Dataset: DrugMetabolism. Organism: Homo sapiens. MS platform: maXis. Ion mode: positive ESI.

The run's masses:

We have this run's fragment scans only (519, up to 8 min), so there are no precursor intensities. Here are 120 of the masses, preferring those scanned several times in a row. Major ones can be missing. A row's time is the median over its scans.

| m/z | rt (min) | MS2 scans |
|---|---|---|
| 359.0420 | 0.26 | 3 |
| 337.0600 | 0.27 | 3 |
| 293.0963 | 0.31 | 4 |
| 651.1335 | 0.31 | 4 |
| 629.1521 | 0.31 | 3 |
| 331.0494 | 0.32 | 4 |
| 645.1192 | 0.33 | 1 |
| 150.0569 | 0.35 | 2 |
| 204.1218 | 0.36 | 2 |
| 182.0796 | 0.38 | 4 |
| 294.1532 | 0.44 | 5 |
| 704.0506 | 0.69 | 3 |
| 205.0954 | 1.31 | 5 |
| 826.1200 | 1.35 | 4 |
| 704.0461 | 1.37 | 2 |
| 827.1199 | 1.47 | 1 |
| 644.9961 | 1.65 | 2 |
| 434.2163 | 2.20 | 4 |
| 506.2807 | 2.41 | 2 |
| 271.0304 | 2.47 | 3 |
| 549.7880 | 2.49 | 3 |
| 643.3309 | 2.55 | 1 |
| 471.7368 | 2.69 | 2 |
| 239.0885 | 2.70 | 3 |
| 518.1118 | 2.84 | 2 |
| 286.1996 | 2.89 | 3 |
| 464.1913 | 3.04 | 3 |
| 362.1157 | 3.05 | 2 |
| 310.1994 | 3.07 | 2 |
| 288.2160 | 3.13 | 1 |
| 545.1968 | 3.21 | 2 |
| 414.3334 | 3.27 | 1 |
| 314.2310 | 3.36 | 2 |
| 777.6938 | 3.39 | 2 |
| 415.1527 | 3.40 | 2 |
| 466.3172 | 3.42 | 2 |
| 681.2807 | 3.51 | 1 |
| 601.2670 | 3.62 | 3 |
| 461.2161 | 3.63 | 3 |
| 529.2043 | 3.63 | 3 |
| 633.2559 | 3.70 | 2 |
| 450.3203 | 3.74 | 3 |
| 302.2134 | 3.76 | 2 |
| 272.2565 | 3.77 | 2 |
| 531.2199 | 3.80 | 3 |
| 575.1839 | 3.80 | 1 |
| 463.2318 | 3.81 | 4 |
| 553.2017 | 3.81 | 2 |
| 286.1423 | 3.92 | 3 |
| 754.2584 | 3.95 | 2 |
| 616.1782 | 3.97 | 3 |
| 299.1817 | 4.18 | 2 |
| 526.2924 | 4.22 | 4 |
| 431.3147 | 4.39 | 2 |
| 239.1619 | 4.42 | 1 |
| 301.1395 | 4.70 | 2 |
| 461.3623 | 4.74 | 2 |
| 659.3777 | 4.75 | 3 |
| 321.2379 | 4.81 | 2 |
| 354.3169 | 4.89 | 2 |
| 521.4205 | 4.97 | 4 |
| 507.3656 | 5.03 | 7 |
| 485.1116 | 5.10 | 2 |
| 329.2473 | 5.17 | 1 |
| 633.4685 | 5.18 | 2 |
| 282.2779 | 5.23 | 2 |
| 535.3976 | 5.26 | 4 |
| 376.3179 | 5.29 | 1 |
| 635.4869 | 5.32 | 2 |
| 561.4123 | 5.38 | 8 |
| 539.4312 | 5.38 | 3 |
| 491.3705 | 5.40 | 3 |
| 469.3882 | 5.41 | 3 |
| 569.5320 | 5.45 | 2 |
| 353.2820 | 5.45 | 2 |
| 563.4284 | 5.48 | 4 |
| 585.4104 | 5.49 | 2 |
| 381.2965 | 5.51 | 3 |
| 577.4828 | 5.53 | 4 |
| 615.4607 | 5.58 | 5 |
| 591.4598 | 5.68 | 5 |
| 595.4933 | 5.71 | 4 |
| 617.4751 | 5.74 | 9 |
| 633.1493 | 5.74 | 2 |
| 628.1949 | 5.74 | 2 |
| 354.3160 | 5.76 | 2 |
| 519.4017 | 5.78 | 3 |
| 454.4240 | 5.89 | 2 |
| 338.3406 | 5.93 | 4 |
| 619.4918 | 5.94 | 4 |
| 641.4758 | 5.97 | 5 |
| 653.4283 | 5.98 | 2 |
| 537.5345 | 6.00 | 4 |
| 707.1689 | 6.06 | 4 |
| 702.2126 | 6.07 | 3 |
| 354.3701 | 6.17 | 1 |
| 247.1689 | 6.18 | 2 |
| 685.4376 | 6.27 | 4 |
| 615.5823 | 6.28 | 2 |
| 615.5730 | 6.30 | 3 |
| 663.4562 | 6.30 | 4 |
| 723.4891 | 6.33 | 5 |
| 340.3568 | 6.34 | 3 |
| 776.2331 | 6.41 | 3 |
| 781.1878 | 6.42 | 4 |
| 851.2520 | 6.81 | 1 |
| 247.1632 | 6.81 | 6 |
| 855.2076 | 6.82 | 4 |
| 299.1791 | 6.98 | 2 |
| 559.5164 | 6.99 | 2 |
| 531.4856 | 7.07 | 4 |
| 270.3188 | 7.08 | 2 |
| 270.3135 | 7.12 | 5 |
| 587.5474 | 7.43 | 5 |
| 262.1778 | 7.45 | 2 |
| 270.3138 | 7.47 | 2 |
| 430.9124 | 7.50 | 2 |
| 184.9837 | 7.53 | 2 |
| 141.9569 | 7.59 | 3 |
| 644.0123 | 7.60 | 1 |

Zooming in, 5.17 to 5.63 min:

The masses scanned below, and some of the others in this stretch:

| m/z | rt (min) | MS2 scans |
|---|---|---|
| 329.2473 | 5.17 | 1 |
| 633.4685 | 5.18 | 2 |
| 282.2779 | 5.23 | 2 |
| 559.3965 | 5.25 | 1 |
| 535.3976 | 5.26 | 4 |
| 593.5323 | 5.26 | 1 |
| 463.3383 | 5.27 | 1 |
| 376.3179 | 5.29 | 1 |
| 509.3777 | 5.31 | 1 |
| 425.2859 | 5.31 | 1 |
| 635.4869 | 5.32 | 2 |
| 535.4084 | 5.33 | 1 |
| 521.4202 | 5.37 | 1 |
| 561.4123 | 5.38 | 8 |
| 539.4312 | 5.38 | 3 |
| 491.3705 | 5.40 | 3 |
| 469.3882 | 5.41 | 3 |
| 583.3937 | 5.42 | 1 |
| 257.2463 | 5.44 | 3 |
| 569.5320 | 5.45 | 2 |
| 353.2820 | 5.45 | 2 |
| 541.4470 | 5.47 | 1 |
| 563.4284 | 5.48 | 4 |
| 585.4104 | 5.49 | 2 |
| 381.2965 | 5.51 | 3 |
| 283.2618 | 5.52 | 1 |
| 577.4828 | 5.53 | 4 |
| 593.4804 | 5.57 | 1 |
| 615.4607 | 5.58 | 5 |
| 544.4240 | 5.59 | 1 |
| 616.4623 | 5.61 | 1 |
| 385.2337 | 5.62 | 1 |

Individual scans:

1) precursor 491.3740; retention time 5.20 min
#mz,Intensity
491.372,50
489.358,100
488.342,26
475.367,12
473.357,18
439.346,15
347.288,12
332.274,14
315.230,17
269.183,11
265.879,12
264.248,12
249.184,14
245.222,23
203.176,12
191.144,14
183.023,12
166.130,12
Best ion formula, uncertain: C30H51O5+.

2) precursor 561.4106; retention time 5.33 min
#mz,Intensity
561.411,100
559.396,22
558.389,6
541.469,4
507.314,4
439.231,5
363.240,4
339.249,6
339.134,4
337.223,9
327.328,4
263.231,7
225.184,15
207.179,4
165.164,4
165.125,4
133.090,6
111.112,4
Best ion formula, uncertain: C32H58NaO6+. A better scan would help confirm this.

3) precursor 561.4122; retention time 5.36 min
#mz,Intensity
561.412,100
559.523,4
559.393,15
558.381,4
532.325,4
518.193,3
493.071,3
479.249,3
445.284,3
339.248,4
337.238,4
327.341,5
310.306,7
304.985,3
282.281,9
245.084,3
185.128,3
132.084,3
Best ion formula, uncertain: C32H58NaO6+. A better scan would help confirm this.

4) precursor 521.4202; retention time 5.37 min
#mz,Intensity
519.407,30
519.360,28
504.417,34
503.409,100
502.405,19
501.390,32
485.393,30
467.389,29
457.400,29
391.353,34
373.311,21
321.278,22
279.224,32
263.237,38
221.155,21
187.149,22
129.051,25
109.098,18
Best ion formula, uncertain: C32H57O5+. A better scan would help confirm this.
Peaks:
- 187.149 C14H19+
- 263.237 C18H31O+
- 321.278 C21H37O2+
- 373.311 C25H41O2+
- 391.353 C26H47O2+
- 457.400 C31H53O2+
- 467.389 C32H51O2+
- 485.393 C32H53O3+
- 503.409 C32H55O4+

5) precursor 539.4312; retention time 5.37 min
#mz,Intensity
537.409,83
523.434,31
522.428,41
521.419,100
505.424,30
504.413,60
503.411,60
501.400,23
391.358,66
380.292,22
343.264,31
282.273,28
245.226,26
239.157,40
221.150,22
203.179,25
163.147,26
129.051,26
Best ion formula, uncertain: C32H59O6+. A better scan would help confirm this.

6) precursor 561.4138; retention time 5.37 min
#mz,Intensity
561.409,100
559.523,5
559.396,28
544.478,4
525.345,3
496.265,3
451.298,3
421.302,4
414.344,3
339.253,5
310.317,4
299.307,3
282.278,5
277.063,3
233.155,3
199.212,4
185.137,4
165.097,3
Best ion formula, uncertain: C32H58NaO6+. A better scan would help confirm this.

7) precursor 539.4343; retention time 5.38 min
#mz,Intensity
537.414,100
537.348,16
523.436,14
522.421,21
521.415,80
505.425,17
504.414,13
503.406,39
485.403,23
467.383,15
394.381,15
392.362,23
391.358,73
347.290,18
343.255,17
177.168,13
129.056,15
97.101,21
Best ion formula, uncertain: C32H59O6+. A better scan would help confirm this.
Peaks:
- 97.101 C7H13+
- 347.290 C23H39O2+
- 391.358 C26H47O2+
- 467.383 C32H51O2+
- 503.406 C32H55O4+
- 521.415 C32H57O5+

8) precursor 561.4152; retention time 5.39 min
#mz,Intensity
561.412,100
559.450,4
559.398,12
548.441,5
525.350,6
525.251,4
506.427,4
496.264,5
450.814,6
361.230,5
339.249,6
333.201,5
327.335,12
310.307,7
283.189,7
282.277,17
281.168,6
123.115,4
Best ion formula, uncertain: C32H58NaO6+. A better scan would help confirm this.

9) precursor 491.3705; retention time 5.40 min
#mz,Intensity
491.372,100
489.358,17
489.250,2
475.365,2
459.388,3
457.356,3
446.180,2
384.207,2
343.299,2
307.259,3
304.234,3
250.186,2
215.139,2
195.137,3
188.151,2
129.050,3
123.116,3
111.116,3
Best ion formula, uncertain: C30H51O5+. A better scan would help confirm this.

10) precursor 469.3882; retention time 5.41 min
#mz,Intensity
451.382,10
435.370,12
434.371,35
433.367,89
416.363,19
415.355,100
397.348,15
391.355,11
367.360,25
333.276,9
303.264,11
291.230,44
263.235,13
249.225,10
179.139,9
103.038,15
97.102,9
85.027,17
Best ion formula, uncertain: C28H53O5+.
Peaks:
- 85.027 C4H5O2+
- 97.102 C7H13+
- 103.038 C4H7O3+
- 263.235 C18H31O+
- 391.355 C26H47O2+
- 397.348 C28H45O+
- 415.355 C28H47O2+
- 433.367 C28H49O3+

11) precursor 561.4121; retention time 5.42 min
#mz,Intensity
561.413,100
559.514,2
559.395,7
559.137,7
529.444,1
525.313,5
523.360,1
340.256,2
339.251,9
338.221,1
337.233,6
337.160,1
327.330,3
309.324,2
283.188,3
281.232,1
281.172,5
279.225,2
Best ion formula, uncertain: C32H58NaO6+. A better scan would help confirm this.

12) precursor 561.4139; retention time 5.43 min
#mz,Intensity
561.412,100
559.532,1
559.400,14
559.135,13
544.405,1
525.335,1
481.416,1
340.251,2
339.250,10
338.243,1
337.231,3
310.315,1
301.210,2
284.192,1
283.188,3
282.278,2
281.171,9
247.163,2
Best ion formula, uncertain: C32H58NaO6+. A better scan would help confirm this.

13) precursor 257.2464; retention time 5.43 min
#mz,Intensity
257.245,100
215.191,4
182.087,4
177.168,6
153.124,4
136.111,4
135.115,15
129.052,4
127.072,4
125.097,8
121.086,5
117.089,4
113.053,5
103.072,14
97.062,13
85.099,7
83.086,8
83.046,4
C16H33O2+; most likely C16H32O2 as [M+H]+. No structure assigned.

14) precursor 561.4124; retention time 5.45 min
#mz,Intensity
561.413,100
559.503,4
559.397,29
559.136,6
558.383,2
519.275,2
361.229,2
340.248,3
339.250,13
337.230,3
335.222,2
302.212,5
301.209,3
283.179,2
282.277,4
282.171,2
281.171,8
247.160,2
Best ion formula, uncertain: C32H58NaO6+. A better scan would help confirm this.

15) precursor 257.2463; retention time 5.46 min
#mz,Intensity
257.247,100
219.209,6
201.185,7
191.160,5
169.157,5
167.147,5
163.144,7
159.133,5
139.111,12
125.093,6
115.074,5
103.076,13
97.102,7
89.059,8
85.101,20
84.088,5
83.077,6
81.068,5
C16H33O2+; most likely C16H32O2 as [M+H]+. No structure assigned. Likely class: Fatty Acyls.
Peaks:
- 81.068 C6H9+
- 85.101 C6H13+
- 97.102 C7H13+
- 103.076 C5H11O2+
- 115.074 C6H11O2+
- 139.111 C9H15O+
- 169.157 C11H21O+
- 201.185 C12H25O2+
- 257.247 C16H33O2+ (precursor)
Ranked candidates for C16H32O2 [M+H]+:
- Methyl pentadecanoate, CCCCCCCCCCCCCCC(=O)OC, p=0.25
- Tetradecyl acetate, CCCCCCCCCCCCCCOC(C)=O, p=0.05
- Palmitic acid, CCCCCCCCCCCCCCCC(=O)O, p=0.04
- none of these, p=0.66

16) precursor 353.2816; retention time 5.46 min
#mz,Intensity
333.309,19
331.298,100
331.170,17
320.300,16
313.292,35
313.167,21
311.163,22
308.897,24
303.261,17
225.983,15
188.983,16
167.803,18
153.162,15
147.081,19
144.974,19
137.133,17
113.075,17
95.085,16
Low-mass fragments fit 153.162 C11H21+, 137.133 C10H17+.

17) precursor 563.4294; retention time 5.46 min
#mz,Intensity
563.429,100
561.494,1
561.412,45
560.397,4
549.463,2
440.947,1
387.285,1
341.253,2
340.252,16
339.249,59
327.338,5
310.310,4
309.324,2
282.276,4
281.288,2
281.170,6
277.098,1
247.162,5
Best ion formula, uncertain: C32H60NaO6+. A better scan would help confirm this.

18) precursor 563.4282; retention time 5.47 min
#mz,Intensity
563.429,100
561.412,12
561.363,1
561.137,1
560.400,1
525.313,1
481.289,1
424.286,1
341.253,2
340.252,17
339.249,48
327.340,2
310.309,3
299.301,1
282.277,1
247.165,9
C32H60NaO6+; most likely C32H60O6 as [M+Na]+. No structure assigned. A better scan would help confirm this.

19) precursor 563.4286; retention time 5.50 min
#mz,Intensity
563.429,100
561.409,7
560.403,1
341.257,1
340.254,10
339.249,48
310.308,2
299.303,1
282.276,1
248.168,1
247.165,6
C32H60NaO6+; most likely C32H60O6 as [M+Na]+. No structure assigned. A better scan would help confirm this.

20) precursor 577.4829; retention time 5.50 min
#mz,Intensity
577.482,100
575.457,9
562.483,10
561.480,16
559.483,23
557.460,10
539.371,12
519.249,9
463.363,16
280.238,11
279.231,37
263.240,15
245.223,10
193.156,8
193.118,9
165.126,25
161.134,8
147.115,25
Best ion formula, uncertain: C36H65O5+. A better scan would help confirm this.

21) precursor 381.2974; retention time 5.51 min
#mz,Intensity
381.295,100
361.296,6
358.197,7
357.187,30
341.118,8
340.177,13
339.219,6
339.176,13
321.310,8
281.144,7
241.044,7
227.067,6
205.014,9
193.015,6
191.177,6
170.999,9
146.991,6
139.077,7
Composition C21H42NaO4+; not identified further. This ion alone may not settle the call.

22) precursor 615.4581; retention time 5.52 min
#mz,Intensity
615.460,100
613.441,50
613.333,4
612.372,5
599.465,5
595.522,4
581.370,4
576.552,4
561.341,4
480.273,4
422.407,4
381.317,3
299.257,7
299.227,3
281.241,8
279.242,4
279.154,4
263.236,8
Best ion formula, uncertain: C36H64NaO6+. A better scan would help confirm this.

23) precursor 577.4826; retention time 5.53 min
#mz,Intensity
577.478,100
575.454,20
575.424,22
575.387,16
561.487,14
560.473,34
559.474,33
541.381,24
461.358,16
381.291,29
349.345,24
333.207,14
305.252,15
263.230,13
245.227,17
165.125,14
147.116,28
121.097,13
Best ion formula, uncertain: C36H65O5+.

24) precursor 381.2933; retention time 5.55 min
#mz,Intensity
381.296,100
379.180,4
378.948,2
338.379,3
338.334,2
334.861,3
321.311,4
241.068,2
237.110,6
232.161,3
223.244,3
Composition C21H42NaO4+; not identified further. This ion alone may not settle the call.

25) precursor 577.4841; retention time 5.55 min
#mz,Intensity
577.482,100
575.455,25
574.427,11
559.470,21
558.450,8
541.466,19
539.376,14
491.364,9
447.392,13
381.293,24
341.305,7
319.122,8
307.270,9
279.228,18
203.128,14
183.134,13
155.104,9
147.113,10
Best ion formula, uncertain: C36H65O5+. A better scan would help confirm this.

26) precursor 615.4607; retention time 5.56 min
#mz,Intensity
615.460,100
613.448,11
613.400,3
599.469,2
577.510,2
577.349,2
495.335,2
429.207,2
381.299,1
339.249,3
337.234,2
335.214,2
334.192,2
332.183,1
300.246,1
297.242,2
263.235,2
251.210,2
Best ion formula, uncertain: C38H63O6+. A better scan would help confirm this.

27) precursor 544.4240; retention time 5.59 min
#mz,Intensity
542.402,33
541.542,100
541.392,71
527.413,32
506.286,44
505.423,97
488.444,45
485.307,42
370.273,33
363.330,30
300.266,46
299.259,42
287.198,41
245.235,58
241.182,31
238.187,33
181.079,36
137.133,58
Low-mass fragments fit 137.133 C10H17+.

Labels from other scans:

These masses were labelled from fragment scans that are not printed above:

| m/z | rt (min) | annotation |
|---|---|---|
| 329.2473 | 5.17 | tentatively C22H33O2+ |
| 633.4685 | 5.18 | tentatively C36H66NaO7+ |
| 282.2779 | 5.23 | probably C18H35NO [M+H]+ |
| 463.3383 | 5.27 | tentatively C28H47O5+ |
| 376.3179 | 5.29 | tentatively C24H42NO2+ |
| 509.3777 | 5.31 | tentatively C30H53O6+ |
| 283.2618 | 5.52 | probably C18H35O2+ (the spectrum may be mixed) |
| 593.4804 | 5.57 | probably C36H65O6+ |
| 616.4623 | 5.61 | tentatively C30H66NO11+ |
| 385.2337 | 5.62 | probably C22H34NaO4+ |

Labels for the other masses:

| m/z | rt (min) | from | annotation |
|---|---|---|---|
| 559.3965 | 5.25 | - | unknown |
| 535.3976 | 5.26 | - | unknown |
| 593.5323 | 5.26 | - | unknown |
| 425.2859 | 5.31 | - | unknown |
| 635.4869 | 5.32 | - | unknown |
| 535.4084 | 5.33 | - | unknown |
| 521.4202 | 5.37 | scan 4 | tentatively C32H57O5+ |
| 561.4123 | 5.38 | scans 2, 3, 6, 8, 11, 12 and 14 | tentatively C32H58NaO6+ |
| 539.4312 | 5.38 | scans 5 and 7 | tentatively C32H59O6+ |
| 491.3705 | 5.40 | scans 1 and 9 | tentatively C30H51O5+ |
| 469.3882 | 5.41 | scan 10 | tentatively C28H53O5+ |
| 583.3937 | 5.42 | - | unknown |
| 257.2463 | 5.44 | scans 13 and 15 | probably C16H32O2 [M+H]+ |
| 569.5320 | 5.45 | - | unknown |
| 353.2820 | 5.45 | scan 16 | unknown |
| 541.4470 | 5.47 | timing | probably [M+H]+ of the molecule that gives 563.4284 (C32H60O6) |
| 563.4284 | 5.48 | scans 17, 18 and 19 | probably C32H60O6 [M+Na]+ |
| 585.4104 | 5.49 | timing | probably [M+2Na-H]+ of the molecule that gives 563.4284 (C32H60O6) |
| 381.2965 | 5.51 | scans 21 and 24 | probably C21H42NaO4+ |
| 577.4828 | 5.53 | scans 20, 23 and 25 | tentatively C36H65O5+ |
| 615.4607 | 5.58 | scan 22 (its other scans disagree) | tentatively C36H64NaO6+ |
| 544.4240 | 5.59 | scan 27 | unknown |

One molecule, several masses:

- At 5.48 min, 3 masses probably come from one molecule, C32H60O6: 563.4284 [M+Na]+, 541.4470 [M+H]+ and 585.4104 [M+2Na-H]+.